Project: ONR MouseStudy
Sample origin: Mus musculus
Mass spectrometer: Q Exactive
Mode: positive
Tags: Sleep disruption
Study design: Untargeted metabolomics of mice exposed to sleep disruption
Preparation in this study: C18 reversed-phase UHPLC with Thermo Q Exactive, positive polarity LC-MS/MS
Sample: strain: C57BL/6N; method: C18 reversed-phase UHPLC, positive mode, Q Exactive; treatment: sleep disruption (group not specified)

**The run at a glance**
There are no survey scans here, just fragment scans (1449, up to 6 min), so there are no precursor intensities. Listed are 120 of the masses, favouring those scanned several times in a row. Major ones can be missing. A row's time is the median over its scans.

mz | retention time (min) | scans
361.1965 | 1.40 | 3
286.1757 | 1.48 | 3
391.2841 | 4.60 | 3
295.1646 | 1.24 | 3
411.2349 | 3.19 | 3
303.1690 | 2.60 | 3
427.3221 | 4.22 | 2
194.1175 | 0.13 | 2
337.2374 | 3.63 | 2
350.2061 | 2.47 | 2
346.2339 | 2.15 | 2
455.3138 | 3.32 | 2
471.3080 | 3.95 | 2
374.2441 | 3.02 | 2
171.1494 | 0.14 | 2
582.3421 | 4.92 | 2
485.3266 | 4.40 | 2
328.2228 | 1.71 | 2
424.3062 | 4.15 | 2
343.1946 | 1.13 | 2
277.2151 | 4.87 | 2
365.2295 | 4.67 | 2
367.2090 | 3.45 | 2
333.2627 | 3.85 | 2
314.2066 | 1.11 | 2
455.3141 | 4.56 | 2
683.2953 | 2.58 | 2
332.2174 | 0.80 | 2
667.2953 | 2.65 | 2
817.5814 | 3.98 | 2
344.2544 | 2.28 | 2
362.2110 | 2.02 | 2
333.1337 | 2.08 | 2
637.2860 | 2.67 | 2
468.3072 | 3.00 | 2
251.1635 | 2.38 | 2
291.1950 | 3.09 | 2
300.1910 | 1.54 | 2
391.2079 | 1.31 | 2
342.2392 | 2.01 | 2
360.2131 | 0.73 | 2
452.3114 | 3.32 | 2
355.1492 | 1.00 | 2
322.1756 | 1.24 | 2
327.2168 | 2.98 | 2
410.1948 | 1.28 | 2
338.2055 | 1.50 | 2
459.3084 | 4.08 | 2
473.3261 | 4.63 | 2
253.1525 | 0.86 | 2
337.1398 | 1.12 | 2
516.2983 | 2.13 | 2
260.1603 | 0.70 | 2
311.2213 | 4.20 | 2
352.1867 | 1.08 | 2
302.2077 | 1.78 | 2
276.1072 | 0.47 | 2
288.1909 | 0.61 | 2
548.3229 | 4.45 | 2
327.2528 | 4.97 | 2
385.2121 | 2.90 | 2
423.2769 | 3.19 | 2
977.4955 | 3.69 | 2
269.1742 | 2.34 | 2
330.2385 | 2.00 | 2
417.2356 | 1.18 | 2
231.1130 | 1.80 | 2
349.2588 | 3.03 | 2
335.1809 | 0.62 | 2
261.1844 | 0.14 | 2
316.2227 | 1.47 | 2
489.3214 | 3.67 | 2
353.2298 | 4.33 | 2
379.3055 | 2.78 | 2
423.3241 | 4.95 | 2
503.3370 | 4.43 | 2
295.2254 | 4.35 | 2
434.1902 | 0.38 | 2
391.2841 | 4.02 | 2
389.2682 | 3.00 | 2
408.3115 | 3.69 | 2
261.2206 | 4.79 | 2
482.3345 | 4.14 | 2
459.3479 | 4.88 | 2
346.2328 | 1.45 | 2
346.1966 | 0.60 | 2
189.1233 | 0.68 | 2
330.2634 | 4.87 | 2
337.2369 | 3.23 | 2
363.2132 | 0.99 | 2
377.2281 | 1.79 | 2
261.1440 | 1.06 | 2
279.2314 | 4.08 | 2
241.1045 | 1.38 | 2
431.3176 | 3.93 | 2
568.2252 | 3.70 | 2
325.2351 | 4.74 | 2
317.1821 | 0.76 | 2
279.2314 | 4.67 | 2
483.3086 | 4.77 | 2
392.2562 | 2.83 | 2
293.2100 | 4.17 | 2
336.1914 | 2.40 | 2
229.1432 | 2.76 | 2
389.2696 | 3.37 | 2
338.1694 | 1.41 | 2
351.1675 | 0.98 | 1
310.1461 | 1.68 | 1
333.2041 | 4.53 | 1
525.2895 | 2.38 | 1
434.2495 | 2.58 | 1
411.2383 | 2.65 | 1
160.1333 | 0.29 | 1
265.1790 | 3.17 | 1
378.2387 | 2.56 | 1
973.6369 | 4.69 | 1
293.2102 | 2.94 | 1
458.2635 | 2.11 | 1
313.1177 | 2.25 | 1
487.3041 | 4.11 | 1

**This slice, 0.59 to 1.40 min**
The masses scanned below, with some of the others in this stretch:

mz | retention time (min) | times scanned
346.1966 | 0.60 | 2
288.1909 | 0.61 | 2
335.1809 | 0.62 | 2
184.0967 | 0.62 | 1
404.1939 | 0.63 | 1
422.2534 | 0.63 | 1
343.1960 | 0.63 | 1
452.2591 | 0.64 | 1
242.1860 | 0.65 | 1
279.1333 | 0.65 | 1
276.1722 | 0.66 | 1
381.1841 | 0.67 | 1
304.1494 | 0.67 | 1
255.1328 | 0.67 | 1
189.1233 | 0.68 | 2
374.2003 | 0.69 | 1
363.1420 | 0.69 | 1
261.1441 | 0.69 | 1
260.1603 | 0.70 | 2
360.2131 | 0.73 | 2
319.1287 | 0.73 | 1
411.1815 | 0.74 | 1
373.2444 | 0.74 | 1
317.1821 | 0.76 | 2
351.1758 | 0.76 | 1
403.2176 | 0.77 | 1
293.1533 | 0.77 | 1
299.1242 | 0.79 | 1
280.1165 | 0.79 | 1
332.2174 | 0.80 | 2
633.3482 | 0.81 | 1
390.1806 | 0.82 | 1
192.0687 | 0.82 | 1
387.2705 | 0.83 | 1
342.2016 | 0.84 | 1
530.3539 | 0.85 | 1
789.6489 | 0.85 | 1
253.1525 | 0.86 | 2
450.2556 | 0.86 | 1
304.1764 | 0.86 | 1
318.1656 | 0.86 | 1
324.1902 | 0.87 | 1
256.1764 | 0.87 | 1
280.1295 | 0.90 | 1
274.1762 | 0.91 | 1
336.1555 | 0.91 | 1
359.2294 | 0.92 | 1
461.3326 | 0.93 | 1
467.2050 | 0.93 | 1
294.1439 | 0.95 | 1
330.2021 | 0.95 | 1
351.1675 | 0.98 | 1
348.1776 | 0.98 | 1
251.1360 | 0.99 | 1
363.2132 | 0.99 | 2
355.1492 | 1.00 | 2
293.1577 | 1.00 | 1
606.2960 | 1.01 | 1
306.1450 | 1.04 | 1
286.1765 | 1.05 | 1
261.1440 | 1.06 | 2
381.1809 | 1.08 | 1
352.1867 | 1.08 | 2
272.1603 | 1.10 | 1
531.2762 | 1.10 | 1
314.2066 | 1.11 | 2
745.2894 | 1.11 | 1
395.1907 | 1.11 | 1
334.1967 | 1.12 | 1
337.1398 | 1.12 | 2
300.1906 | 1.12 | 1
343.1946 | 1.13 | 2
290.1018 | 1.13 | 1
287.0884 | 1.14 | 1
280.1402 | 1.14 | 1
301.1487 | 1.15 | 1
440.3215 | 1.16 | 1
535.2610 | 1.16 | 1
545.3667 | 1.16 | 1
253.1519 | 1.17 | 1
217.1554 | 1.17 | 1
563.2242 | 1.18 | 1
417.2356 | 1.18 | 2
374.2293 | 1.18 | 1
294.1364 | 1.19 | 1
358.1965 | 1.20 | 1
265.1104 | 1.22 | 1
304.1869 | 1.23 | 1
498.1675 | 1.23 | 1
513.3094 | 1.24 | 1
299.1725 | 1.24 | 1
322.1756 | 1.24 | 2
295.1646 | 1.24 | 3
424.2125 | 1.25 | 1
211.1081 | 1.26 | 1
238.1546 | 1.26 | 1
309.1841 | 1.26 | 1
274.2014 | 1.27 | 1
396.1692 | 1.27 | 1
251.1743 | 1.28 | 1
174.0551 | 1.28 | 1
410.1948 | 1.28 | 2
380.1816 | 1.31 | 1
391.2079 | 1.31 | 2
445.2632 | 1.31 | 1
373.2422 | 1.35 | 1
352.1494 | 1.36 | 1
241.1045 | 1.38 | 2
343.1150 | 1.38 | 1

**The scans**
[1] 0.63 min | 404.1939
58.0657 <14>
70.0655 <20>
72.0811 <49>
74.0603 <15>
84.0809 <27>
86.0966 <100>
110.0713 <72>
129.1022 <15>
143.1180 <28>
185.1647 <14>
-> [M+H]+ of C19H25N5O5; a weak lead is CC(O)C(NC(=O)C(N)Cc1cnc[nH]1)C(=O)NC(Cc1ccccc1)C(=O)O or something close to it. Class: Polypeptides.
Fragment ions: 58.0657 = C3H8N+ | 70.0655 = C4H8N+ | 72.0811 = C4H10N+ | 74.0603 = C3H8NO+ | 84.0809 = C5H10N+ | 86.0966 = C5H12N+ | 110.0713 = C5H8N3+ | 143.1180 = C7H15N2O+ | 185.1647 = C10H21N2O+

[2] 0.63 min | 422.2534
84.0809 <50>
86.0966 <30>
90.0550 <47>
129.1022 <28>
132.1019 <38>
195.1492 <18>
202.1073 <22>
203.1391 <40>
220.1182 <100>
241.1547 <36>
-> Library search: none. Formula: undetermined. Low-mass fragments fit 90.0550 C3H8NO2+, 86.0966 C5H12N+, 84.0809 C5H10N+.

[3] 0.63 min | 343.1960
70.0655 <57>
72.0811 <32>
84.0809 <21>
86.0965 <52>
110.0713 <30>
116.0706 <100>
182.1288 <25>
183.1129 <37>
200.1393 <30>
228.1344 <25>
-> [M+H]+ of C15H26N4O5; a weak lead is Leu-Asn-Pro, CC(C)CC(N)C(=O)NC(CC(N)=O)C(=O)N1CCCC1C(=O)O or something close to it.
Structure candidates for C15H26N4O5 [M+H]+, most likely first: Leu-Asn-Pro, CC(C)CC(N)C(=O)NC(CC(N)=O)C(=O)N1CCCC1C(=O)O: 12% | Ile-Asn-Pro, CCC(C)C(N)C(=O)NC(CC(N)=O)C(=O)N1CCCC1C(=O)O: 6% | not listed: 82%
Fragment ions: 70.0655 = C4H8N+ | 72.0811 = C4H10N+ | 84.0809 = C5H10N+ | 86.0965 = C5H12N+ | 110.0713 = C5H8N3+ | 116.0706 = C5H10NO2+ | 182.1288 = C9H16N3O+ | 183.1129 = C9H15N2O2+ | 200.1393 = C9H18N3O2+ | 228.1344 = C10H18N3O3+

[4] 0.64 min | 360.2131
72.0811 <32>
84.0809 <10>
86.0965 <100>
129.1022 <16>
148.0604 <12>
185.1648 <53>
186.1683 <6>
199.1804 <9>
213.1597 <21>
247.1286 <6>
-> Ion C16H30N3O6+, likely [M+H]+ of C16H29N3O6; structure open. Class: Polypeptides.
Structure candidates for C16H29N3O6 [M+H]+, most likely first: Leu-Val-Glu, CC(C)CC(N)C(=O)NC(C(=O)NC(CCC(=O)O)C(=O)O)C(C)C: 18% | Ile-Val-Glu, CCC(C)C(N)C(=O)NC(C(=O)NC(CCC(=O)O)C(=O)O)C(C)C: 9% | Val-Leu-Glu, CC(C)CC(NC(=O)C(N)C(C)C)C(=O)NC(CCC(=O)O)C(=O)O: 4% | not listed: 69%
Fragment ions: 72.0811 = C4H10N+ | 84.0809 = C5H10N+ | 86.0965 = C5H12N+ | 148.0604 = C5H10NO4+ | 185.1648 = C10H21N2O+ | 199.1804 = C11H23N2O+ | 213.1597 = C11H21N2O2+ | 247.1286 = C10H19N2O5+

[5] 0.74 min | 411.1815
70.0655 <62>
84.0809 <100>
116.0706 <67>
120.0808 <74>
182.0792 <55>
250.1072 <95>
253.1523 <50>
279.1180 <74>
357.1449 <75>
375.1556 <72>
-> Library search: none. Formula: undetermined. Low-mass fragments fit 120.0808 C8H10N+, 116.0706 C5H10NO2+, 84.0809 C5H10N+, 70.0655 C4H8N+.

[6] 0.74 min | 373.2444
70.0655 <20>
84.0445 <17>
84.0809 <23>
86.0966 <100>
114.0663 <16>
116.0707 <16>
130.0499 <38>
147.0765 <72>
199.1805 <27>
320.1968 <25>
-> [M+H]+ of C17H32N4O5; a weak lead is Ile-Ile-Gln, CCC(C)C(N)C(=O)NC(C(=O)NC(CCC(N)=O)C(=O)O)C(C)CC or something close to it.
Structure candidates for C17H32N4O5 [M+H]+, most likely first: Ile-Ile-Gln, CCC(C)C(N)C(=O)NC(C(=O)NC(CCC(N)=O)C(=O)O)C(C)CC: 11% | Ile-Leu-Gln, CCC(C)C(N)C(=O)NC(CC(C)C)C(=O)NC(CCC(N)=O)C(=O)O: 4% | Leu-Leu-Gln, CC(C)CC(N)C(=O)NC(CC(C)C)C(=O)NC(CCC(N)=O)C(=O)O: 3% | not listed: 82%
Fragment ions: 70.0655 = C4H8N+ | 84.0445 = C4H6NO+ | 84.0809 = C5H10N+ | 86.0966 = C5H12N+ | 114.0663 = C4H8N3O+ | 116.0707 = C5H10NO2+ | 130.0499 = C5H8NO3+ | 147.0765 = C5H11N2O3+ | 199.1805 = C11H23N2O+ | 320.1968 = C17H26N3O3+ loss of 2 H2O + NH3

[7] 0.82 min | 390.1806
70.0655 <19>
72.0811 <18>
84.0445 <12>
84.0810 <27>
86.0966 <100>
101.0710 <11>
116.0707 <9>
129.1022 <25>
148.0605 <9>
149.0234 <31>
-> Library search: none. Formula: undetermined. Low-mass fragments fit 116.0707 C5H10NO2+, 101.0710 C4H9N2O+, 86.0966 C5H12N+, 84.0810 C5H10N+, 84.0445 C4H6NO+, 72.0811 C4H10N+, 70.0655 C4H8N+.

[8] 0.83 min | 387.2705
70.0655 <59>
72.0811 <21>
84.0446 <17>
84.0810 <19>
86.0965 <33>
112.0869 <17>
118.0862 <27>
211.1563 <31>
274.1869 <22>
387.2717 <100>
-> [M+H]+ of C17H34N6O4; a weak lead is isoleucylvalylarginine, CCC(C)C(N)C(=O)NC(C(=O)NC(CCCN=C(N)N)C(=O)O)C(C)C or something close to it. Class: Polypeptides.
Fragment ions: 70.0655 = C4H8N+ | 72.0811 = C4H10N+ | 84.0446 = C4H6NO+ | 84.0810 = C5H10N+ | 86.0965 = C5H12N+ | 112.0869 = C5H10N3+ | 118.0862 = C5H12NO2+ | 211.1563 = C10H19N4O+ | 274.1869 = C11H24N5O3+ | 387.2717 = precursor

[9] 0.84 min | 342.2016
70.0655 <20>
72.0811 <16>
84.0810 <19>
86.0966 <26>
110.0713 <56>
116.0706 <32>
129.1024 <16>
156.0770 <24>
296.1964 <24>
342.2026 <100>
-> Ion C16H28N3O5+, likely [M+H]+ of C16H27N3O5; structure open. Class: Carboxylic acids and derivatives. A better scan would help confirm this.
Structure candidates for C16H27N3O5 [M+H]+, most likely first: CCC(C)C(NC(=O)C1CC(O)CN1C(=O)C1CCCN1)C(=O)O (in silico): 7% | CC(C)CC(NC(=O)C1CC(O)CN1C(=O)C1CCCN1)C(=O)O (in silico): 4% | not listed: 89%
Fragment ions: 70.0655 = C4H8N+ | 72.0811 = C4H10N+ | 84.0810 = C5H10N+ | 86.0966 = C5H12N+ | 110.0713 = C5H8N3+ | 116.0706 = C5H10NO2+ | 156.0770 = C6H10N3O2+ | 296.1964 = C15H26N3O3+ loss of CH2O2 | 342.2026 = precursor

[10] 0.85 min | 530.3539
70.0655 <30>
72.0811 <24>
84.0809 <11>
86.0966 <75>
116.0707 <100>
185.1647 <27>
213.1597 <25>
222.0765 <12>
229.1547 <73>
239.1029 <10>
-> Ion formula probably C25H48N5O7+. The call may need more than this one scan.
Fragment ions: 70.0655 = C4H8N+ | 72.0811 = C4H10N+ | 84.0809 = C5H10N+ | 86.0966 = C5H12N+ | 116.0707 = C5H10NO2+ | 185.1647 = C10H21N2O+ | 213.1597 = C11H21N2O2+ | 229.1547 = C11H21N2O3+ | 239.1029 = C11H15N2O4+

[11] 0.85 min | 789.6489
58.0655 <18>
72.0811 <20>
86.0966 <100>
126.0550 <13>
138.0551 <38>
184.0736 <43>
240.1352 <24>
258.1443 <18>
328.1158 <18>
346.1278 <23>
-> Ion C44H90N2O7P+, likely [M+NH4]+ of C44H86NO7P; structure open.
Fragment ions: 58.0655 = C3H8N+ | 72.0811 = C4H10N+ | 86.0966 = C5H12N+ | 126.0550 = C6H8NO2+ | 138.0551 = C7H8NO2+ | 184.0736 = C5H15NO4P+ | 240.1352 = C9H23NO4P+

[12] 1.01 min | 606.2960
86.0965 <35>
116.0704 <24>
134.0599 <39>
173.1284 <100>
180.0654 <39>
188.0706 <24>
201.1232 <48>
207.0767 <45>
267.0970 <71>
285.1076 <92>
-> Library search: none. Formula: undetermined. Low-mass fragments fit 116.0704 C5H10NO2+, 86.0965 C5H12N+.

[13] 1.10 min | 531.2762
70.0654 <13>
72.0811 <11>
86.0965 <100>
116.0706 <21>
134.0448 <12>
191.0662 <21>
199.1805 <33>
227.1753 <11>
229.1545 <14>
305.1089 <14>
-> Ion C22H39N6O9+, likely [M+H]+ of C22H38N6O9; structure open. Class: Polypeptides. A better scan would help confirm this.
Fragment ions: 70.0654 = C4H8N+ | 72.0811 = C4H10N+ | 86.0965 = C5H12N+ | 116.0706 = C5H10NO2+ | 134.0448 = C4H8NO4+ | 191.0662 = C6H11N2O5+ | 199.1805 = C11H23N2O+ | 227.1753 = C12H23N2O2+ | 229.1545 = C11H21N2O3+ | 305.1089 = C10H17N4O7+

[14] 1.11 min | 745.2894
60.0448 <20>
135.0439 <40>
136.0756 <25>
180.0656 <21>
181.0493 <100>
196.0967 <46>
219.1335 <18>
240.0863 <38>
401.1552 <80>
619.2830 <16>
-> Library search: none. Formula: undetermined. Low-mass fragments fit 60.0448 C2H6NO+.

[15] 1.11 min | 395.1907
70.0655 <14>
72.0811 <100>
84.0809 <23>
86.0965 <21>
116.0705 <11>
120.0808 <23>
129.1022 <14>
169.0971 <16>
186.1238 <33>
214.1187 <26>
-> [M+H]+ of C18H26N4O6; a weak lead is Asn-Val-Tyr, CC(C)C(NC(=O)C(N)CC(N)=O)C(=O)NC(Cc1ccc(O)cc1)C(=O)O or something close to it.
Fragment ions: 70.0655 = C4H8N+ | 72.0811 = C4H10N+ | 84.0809 = C5H10N+ | 86.0965 = C5H12N+ | 116.0705 = C5H10NO2+ | 120.0808 = C8H10N+ | 169.0971 = C8H13N2O2+ | 186.1238 = C8H16N3O2+ | 214.1187 = C9H16N3O3+

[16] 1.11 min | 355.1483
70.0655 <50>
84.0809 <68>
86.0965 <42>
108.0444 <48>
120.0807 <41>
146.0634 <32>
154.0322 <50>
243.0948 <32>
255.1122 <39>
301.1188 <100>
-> Ion C16H23N2O7+, likely [M+H]+ of C16H22N2O7; structure open.
Fragment ions: 70.0655 = C4H8N+ | 84.0809 = C5H10N+ | 86.0965 = C5H12N+ | 108.0444 = C6H6NO+ | 120.0807 = C8H10N+ | 255.1122 = C15H15N2O2+ | 301.1188 = C16H17N2O4+ loss of 3 H2O

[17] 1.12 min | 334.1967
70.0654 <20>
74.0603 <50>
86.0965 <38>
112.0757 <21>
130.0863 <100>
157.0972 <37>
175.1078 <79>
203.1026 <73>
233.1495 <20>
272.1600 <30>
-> [M+H]+ of C14H27N3O6; a weak lead is Thr-Thr-Leu, CC(C)CC(NC(=O)C(NC(=O)C(N)C(C)O)C(C)O)C(=O)O or something close to it. Class: Polypeptides.
Structure candidates for C14H27N3O6 [M+H]+, most likely first: Thr-Thr-Leu, CC(C)CC(NC(=O)C(NC(=O)C(N)C(C)O)C(C)O)C(=O)O: 15% | Thr-Thr-Ile, CCC(C)C(NC(=O)C(NC(=O)C(N)C(C)O)C(C)O)C(=O)O: 11% | not listed: 74%
Fragment ions: 70.0654 = C4H8N+ | 74.0603 = C3H8NO+ | 86.0965 = C5H12N+ | 112.0757 = C6H10NO+ | 130.0863 = C6H12NO2+ | 157.0972 = C7H13N2O2+ | 175.1078 = C7H15N2O3+ | 203.1026 = C8H15N2O4+ | 233.1495 = C10H21N2O4+ | 272.1600 = C12H22N3O4+ loss of C2H6O2

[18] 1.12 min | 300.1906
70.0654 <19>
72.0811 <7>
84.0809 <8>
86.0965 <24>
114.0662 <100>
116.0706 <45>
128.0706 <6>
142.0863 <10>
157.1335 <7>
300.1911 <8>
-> Ion formula probably C14H26N3O4+. A better scan would help confirm this.
Fragment ions: 70.0654 = C4H8N+ | 72.0811 = C4H10N+ | 84.0809 = C5H10N+ | 86.0965 = C5H12N+ | 114.0662 = C4H8N3O+ | 116.0706 = C5H10NO2+ | 128.0706 = C6H10NO2+ | 142.0863 = C7H12NO2+ | 157.1335 = C8H17N2O+ | 300.1911 = precursor

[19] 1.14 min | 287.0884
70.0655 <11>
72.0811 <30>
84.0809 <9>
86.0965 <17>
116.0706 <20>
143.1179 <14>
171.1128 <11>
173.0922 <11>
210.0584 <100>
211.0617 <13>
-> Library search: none. Candidate ion formulas, none certain: C12H19N2O2S2+ 0.38. Low-mass fragments fit 116.0706 C5H10NO2+, 86.0965 C5H12N+, 84.0809 C5H10N+, 72.0811 C4H10N+, 70.0655 C4H8N+.

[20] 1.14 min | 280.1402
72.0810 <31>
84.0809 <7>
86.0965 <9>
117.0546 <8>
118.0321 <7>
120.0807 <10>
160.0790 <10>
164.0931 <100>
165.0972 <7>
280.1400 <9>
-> Ion formula probably C12H18N5O3+.
Structure candidates for C12H17N5O3 [M+H]+, most likely first: CN(C)c1ncnc2c1ncn2C1CC(O)C(CO)O1: 8% | N6-Ethyl-deoxyadenosine, CCNc1ncnc2c1ncn2C1CC(O)C(CO)O1: 4% | not listed: 88%
Fragment ions: 72.0810 = C4H10N+ | 84.0809 = C5H10N+ | 86.0965 = C5H12N+ | 117.0546 = C5H9O3+ | 120.0807 = C8H10N+ | 164.0931 = C7H10N5+ | 280.1400 = precursor

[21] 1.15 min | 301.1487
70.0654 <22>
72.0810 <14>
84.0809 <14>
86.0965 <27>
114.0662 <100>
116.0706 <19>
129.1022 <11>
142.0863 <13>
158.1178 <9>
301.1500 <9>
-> Ion C12H21N4O5+, likely [M+H]+ of C12H20N4O5; structure open.
Fragment ions: 70.0654 = C4H8N+ | 72.0810 = C4H10N+ | 84.0809 = C5H10N+ | 86.0965 = C5H12N+ | 114.0662 = C4H8N3O+ | 142.0863 = C7H12NO2+ | 158.1178 = C8H16NO2+ | 301.1500 = precursor

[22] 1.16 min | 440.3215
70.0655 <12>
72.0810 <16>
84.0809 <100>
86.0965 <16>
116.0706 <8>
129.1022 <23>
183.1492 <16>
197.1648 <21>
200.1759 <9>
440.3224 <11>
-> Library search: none. Formula: undetermined. Low-mass fragments fit 116.0706 C5H10NO2+, 86.0965 C5H12N+, 84.0809 C5H10N+, 72.0810 C4H10N+, 70.0655 C4H8N+.

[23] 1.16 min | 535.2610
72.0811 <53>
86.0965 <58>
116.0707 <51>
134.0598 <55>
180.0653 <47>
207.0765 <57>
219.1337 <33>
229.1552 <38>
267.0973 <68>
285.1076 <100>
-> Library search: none. Formula: undetermined. Low-mass fragments fit 116.0707 C5H10NO2+, 86.0965 C5H12N+, 72.0811 C4H10N+.

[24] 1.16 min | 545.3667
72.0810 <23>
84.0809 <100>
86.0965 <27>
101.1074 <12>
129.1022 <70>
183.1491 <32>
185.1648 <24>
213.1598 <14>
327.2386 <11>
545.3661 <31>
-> Ion C25H49N6O7+, likely [M+H]+ of C25H48N6O7; structure open.
Structure candidates for C25H48N6O7 [M+H]+, most likely first: CCC(C)C(NC(=O)C(NC(=O)C(NC(=O)C(N)CCCCN)C(C)C)C(C)C)C(=O)NC(CO)C(=O)O (in silico): 9% | CC(C)CC(NC(=O)C(NC(=O)C(NC(=O)C(N)CCCCN)C(C)C)C(C)C)C(=O)NC(CO)C(=O)O (in silico): 3% | not listed: 88%
Fragment ions: 72.0810 = C4H10N+ | 84.0809 = C5H10N+ | 86.0965 = C5H12N+ | 101.1074 = C5H13N2+ | 183.1491 = C10H19N2O+ | 185.1648 = C10H21N2O+ | 213.1598 = C11H21N2O2+ | 327.2386 = C16H31N4O3+ | 545.3661 = precursor

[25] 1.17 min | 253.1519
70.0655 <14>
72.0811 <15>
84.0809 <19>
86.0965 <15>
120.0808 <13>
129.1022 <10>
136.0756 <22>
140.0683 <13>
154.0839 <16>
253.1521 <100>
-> Ion formula probably C11H22N2NaO3+. The call may need more than this one scan.
Fragment ions: 70.0655 = C4H8N+ | 72.0811 = C4H10N+ | 84.0809 = C5H10N+ | 86.0965 = C5H12N+ | 120.0808 = C8H10N+ | 136.0756 = C8H10NO+ | 140.0683 = C5H11NNaO2+ | 154.0839 = C6H13NNaO2+ loss of C5H9NO | 253.1521 = precursor

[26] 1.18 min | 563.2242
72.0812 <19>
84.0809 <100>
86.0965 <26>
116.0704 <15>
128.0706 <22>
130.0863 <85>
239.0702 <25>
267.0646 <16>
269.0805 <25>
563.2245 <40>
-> Ion C27H35N2O11+, likely [M+H]+ of C27H34N2O11; structure open.
Fragment ions: 72.0812 = C4H10N+ | 84.0809 = C5H10N+ | 86.0965 = C5H12N+ | 116.0704 = C5H10NO2+ | 128.0706 = C6H10NO2+ | 130.0863 = C6H12NO2+ | 239.0702 = C15H11O3+ | 267.0646 = C16H11O4+ | 269.0805 = C16H13O4+ | 563.2245 = precursor

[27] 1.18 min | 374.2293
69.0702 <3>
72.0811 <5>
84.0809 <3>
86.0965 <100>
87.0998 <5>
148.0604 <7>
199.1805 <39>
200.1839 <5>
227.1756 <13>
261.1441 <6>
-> [M+H]+ of C17H31N3O6; a weak lead is Ile-Ile-Glu, CCC(C)C(N)C(=O)NC(C(=O)NC(CCC(=O)O)C(=O)O)C(C)CC or something close to it.
Structure candidates for C17H31N3O6 [M+H]+, most likely first: Ile-Ile-Glu, CCC(C)C(N)C(=O)NC(C(=O)NC(CCC(=O)O)C(=O)O)C(C)CC: 17% | Leu-Leu-Glu, CC(C)CC(N)C(=O)NC(CC(C)C)C(=O)NC(CCC(=O)O)C(=O)O: 10% | Ile-Leu-Glu, CCC(C)C(N)C(=O)NC(CC(C)C)C(=O)NC(CCC(=O)O)C(=O)O: 7% | Leu-Ile-Glu, CCC(C)C(NC(=O)C(N)CC(C)C)C(=O)NC(CCC(=O)O)C(=O)O: 5% | not listed: 61%
Fragment ions: 72.0811 = C4H10N+ | 86.0965 = C5H12N+ | 148.0604 = C5H10NO4+ | 199.1805 = C11H23N2O+ | 227.1756 = C12H23N2O2+ | 261.1441 = C11H21N2O5+

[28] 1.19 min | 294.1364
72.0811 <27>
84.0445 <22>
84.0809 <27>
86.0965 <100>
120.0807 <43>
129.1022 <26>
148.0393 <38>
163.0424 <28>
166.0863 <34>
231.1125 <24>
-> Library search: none. Candidate ion formulas, none certain: C12H24NO5S+ 0.84. The first would be C12H23NO5S as [M+H]+. Under C12H24NO5S+: assigned product ions: 166.0863 C9H12NO2+, 163.0424 C6H11O3S+, 148.0393 C8H6NO2+, 120.0807 C8H10N+, 86.0965 C5H12N+, 84.0809 C5H10N+, 84.0445 C4H6NO+, 72.0811 C4H10N+.

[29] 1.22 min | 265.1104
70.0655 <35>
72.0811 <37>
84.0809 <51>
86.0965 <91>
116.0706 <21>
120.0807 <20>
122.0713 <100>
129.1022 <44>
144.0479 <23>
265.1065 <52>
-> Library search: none. Formula: undetermined. Low-mass fragments fit 120.0807 C8H10N+, 86.0965 C5H12N+, 84.0809 C5H10N+, 72.0811 C4H10N+, 70.0655 C4H8N+.

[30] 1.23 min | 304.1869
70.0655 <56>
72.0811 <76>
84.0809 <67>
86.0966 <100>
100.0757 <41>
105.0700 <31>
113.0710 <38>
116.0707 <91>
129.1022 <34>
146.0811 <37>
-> Ion C13H26N3O5+, likely [M+H]+ of C13H25N3O5; structure open. A better scan would help confirm this.
Fragment ions: 70.0655 = C4H8N+ | 72.0811 = C4H10N+ | 84.0809 = C5H10N+ | 86.0966 = C5H12N+ | 100.0757 = C5H10NO+ | 105.0700 = C8H9+ | 113.0710 = C5H9N2O+ | 116.0707 = C5H10NO2+ | 146.0811 = C6H12NO3+

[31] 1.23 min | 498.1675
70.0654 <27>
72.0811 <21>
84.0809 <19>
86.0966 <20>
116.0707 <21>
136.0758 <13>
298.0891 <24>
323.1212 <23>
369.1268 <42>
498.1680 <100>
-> [M+Na]+ of C19H29N3O11; a weak lead is (anNAM)-Ae, CC(=O)NC1C2OCC(O2)C(O)C1OC(C)C(=O)NC(C)C(=O)NC(CCC(=O)O)C(=O)O or something close to it. This ion alone may not settle the call.
Fragment ions: 70.0654 = C4H8N+ | 72.0811 = C4H10N+ | 84.0809 = C5H10N+ | 86.0966 = C5H12N+ | 116.0707 = C5H10NO2+ | 136.0758 = C8H10NO+ | 323.1212 = C13H20N2NaO6+ | 369.1268 = C14H22N2NaO8+ | 498.1680 = precursor

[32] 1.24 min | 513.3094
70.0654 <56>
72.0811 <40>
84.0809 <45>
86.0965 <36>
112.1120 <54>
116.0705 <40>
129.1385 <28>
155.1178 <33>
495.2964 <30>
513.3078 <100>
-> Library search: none. Candidate ion formulas, none certain: C25H45N4O5S+ 0.24. Low-mass fragments fit 129.1385 C7H17N2+, 116.0705 C5H10NO2+, 112.1120 C7H14N+, 86.0965 C5H12N+, 84.0809 C5H10N+, 72.0811 C4H10N+, 70.0654 C4H8N+.

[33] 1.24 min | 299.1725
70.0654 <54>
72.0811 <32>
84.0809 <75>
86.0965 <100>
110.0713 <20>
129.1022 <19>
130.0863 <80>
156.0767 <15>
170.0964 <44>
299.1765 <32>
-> Ion formula probably C18H23N2O2+.
Fragment ions: 70.0654 = C4H8N+ | 72.0811 = C4H10N+ | 84.0809 = C5H10N+ | 86.0965 = C5H12N+ | 130.0863 = C6H12NO2+ | 170.0964 = C12H12N+ | 299.1765 = precursor

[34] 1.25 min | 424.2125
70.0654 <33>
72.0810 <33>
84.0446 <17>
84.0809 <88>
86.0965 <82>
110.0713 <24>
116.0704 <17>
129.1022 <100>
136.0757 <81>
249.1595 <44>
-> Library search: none. Formula: undetermined. Low-mass fragments fit 116.0704 C5H10NO2+, 86.0965 C5H12N+, 84.0809 C5H10N+, 84.0446 C4H6NO+, 72.0810 C4H10N+, 70.0654 C4H8N+.

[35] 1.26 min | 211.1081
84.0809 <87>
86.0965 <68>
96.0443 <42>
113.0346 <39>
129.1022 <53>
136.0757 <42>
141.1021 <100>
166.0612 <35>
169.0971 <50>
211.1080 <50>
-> Ion C10H15N2O3+, likely [M+H]+ of C10H14N2O3; structure open.
Fragment ions: 84.0809 = C5H10N+ | 86.0965 = C5H12N+ | 96.0443 = C5H6NO+ | 113.0346 = C4H5N2O2+ loss of C6H10O | 136.0757 = C8H10NO+ loss of C2H5NO2 | 141.1021 = C7H13N2O+ loss of C3H2O2 | 169.0971 = C8H13N2O2+ loss of C2H2O | 211.1080 = precursor

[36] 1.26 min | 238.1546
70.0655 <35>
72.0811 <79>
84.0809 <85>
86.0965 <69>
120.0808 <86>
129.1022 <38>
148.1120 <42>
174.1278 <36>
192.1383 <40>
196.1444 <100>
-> Ion formula probably C12H20N3O2+.
Fragment ions: 70.0655 = C4H8N+ | 72.0811 = C4H10N+ | 84.0809 = C5H10N+ | 86.0965 = C5H12N+ | 120.0808 = C8H10N+ | 148.1120 = C10H14N+ loss of C2H6N2O2 | 196.1444 = C10H18N3O+ loss of C2H2O

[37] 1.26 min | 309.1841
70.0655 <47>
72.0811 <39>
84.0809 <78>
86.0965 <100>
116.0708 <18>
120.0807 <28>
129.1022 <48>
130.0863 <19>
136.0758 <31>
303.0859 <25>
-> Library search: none. Formula: undetermined. Low-mass fragments fit 130.0863 C6H12NO2+, 120.0807 C8H10N+, 116.0708 C5H10NO2+, 86.0965 C5H12N+, 84.0809 C5H10N+, 72.0811 C4H10N+, 70.0655 C4H8N+.

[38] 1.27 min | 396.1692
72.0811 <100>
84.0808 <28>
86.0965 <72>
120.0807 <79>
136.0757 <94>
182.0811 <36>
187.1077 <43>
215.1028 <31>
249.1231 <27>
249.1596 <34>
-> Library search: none. Formula: undetermined. Low-mass fragments fit 120.0807 C8H10N+, 86.0965 C5H12N+, 84.0808 C5H10N+, 72.0811 C4H10N+.

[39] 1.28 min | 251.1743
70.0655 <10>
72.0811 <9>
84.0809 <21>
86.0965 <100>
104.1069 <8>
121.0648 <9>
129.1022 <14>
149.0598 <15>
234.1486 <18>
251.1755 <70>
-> Ion C14H23N2O2+, likely [M+H]+ of C14H22N2O2; structure open.
Structure candidates for C14H22N2O2 [M+H]+, most likely first: NCCCCCNC(=O)CCc1ccccc1O (in silico): 6% | NCCCCCNC(=O)CCc1ccc(O)cc1 (in silico): 5% | not listed: 89%
Fragment ions: 70.0655 = C4H8N+ | 72.0811 = C4H10N+ | 84.0809 = C5H10N+ | 86.0965 = C5H12N+ | 104.1069 = C5H14NO+ | 121.0648 = C8H9O+ | 149.0598 = C9H9O2+ | 234.1486 = C14H20NO2+ loss of NH3 | 251.1755 = precursor

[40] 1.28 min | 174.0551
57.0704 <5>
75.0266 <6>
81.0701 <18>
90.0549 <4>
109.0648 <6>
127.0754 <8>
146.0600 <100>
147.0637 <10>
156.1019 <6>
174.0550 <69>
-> Ion formula probably C10H8NO2+. Possibly formed in the source.
Fragment ions: 146.0600 = C9H8NO+ loss of CO | 174.0550 = precursor

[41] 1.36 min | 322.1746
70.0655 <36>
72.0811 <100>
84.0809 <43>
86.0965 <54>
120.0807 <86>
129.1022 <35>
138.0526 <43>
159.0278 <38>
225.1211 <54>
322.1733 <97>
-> Ion C14H25N3NaO4+, likely [M+Na]+ of C14H25N3O4; structure open. A better scan would help confirm this.
Fragment ions: 70.0655 = C4H8N+ | 72.0811 = C4H10N+ | 84.0809 = C5H10N+ | 86.0965 = C5H12N+ | 120.0807 = C8H10N+ | 138.0526 = C5H9NNaO2+ | 159.0278 = C4H5N3O4+• | 225.1211 = C9H18N2NaO3+ loss of C5H7NO | 322.1733 = precursor

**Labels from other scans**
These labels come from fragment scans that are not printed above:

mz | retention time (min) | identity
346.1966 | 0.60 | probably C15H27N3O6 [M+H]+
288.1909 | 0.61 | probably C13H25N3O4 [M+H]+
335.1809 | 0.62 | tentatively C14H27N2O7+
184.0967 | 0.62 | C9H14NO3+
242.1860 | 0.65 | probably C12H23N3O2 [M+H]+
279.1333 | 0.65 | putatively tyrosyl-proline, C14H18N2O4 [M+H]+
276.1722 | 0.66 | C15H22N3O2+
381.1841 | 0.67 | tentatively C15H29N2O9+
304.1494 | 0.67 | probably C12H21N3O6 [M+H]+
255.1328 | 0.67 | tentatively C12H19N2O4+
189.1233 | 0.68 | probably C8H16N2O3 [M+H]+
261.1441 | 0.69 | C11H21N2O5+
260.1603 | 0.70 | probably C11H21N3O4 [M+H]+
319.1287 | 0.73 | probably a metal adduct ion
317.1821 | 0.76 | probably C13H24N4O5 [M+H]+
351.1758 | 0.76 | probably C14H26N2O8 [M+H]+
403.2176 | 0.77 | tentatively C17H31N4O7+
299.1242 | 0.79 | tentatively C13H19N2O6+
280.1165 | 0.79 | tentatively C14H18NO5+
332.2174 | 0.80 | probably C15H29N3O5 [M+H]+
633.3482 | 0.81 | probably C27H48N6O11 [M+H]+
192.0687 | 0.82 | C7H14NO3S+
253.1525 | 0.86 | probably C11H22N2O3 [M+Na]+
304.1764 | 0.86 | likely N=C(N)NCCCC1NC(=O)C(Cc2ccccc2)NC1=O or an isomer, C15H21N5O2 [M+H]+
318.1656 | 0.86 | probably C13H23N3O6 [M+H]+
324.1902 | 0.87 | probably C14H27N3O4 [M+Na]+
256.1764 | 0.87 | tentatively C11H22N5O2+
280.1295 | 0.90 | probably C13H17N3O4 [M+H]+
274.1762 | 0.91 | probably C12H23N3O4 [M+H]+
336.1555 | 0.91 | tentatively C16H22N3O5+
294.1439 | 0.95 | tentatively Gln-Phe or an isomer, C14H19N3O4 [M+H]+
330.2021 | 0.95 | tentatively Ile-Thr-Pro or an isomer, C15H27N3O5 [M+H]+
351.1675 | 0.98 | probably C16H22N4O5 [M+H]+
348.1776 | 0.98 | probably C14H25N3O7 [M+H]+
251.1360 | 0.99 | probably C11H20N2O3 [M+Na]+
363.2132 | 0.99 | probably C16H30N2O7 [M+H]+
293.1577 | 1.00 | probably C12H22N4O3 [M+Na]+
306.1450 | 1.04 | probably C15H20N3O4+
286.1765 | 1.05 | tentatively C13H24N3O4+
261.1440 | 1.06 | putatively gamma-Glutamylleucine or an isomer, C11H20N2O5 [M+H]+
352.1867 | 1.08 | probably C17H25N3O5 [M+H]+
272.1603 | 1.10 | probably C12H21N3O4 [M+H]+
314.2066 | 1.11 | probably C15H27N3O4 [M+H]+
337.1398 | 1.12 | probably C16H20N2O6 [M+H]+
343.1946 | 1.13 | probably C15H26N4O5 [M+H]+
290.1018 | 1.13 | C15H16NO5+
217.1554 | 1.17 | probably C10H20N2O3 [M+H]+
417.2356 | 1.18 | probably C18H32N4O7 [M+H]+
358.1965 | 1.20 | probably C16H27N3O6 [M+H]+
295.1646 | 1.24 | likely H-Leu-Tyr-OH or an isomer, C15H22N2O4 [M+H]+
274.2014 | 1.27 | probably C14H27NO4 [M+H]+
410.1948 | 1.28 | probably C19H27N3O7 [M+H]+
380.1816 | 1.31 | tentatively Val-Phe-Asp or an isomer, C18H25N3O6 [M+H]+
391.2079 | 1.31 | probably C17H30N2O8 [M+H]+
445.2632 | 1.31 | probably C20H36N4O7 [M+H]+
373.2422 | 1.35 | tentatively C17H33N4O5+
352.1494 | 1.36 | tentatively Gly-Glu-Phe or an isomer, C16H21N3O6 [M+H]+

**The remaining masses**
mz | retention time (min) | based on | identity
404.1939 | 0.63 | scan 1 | tentatively CC(O)C(NC(=O)C(N)Cc1cnc[nH]1)C(=O)NC(Cc1ccccc1)C(=O)O or an isomer, C19H25N5O5 [M+H]+
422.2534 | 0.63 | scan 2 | unknown
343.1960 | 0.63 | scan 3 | tentatively Leu-Asn-Pro or an isomer, C15H26N4O5 [M+H]+
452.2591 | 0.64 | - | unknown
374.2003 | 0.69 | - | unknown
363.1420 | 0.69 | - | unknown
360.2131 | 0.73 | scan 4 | probably C16H29N3O6 [M+H]+
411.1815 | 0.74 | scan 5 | unknown
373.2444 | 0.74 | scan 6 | tentatively Ile-Ile-Gln or an isomer, C17H32N4O5 [M+H]+
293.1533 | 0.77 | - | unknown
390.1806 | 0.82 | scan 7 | unknown
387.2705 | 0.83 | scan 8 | tentatively isoleucylvalylarginine or an isomer, C17H34N6O4 [M+H]+
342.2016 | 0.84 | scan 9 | probably C16H27N3O5 [M+H]+
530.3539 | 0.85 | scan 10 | tentatively C25H48N5O7+
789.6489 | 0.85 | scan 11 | probably C44H86NO7P [M+NH4]+
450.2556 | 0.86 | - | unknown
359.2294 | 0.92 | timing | probably [M+NH4]+ of the molecule that gives 342.2016 (C16H27N3O5)
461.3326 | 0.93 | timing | probably [2M+H]+ of the molecule that gives 253.1525 (C11H22N2O3)
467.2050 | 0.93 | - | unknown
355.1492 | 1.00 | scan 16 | probably C16H22N2O7 [M+H]+
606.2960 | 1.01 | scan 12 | unknown
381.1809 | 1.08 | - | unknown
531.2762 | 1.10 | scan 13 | probably C22H38N6O9 [M+H]+
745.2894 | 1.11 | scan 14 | unknown
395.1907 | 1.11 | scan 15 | tentatively Asn-Val-Tyr or an isomer, C18H26N4O6 [M+H]+
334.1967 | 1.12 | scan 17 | tentatively Thr-Thr-Leu or an isomer, C14H27N3O6 [M+H]+
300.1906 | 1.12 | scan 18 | tentatively C14H26N3O4+
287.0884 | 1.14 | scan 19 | unknown
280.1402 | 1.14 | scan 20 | tentatively C12H18N5O3+
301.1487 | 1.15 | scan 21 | probably C12H20N4O5 [M+H]+
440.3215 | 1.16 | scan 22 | unknown
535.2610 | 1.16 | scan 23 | unknown
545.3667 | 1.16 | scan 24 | probably C25H48N6O7 [M+H]+
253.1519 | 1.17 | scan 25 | tentatively C11H22N2NaO3+
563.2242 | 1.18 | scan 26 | probably C27H34N2O11 [M+H]+
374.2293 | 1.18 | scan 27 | tentatively Ile-Ile-Glu or an isomer, C17H31N3O6 [M+H]+
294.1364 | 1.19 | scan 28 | unknown
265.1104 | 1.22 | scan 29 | unknown
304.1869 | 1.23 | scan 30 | probably C13H25N3O5 [M+H]+
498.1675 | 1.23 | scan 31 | tentatively (anNAM)-Ae or an isomer, C19H29N3O11 [M+Na]+
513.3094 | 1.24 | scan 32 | unknown
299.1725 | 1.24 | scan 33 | tentatively C18H23N2O2+
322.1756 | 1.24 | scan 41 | probably C14H25N3O4 [M+Na]+
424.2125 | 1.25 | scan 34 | unknown
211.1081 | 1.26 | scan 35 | probably C10H14N2O3 [M+H]+
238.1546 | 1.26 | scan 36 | tentatively C12H20N3O2+
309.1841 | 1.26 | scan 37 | unknown
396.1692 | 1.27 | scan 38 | unknown
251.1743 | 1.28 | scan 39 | probably C14H22N2O2 [M+H]+
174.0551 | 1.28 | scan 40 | tentatively C10H8NO2+
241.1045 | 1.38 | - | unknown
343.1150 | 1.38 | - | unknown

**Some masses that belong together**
- At 0.84 min, 2 masses probably come from one molecule, C16H27N3O5: 342.2016 [M+H]+ and 359.2294 [M+NH4]+.
- At 0.86 min, 2 masses probably come from one molecule, C11H22N2O3: 253.1525 [M+Na]+ and 461.3326 [2M+H]+.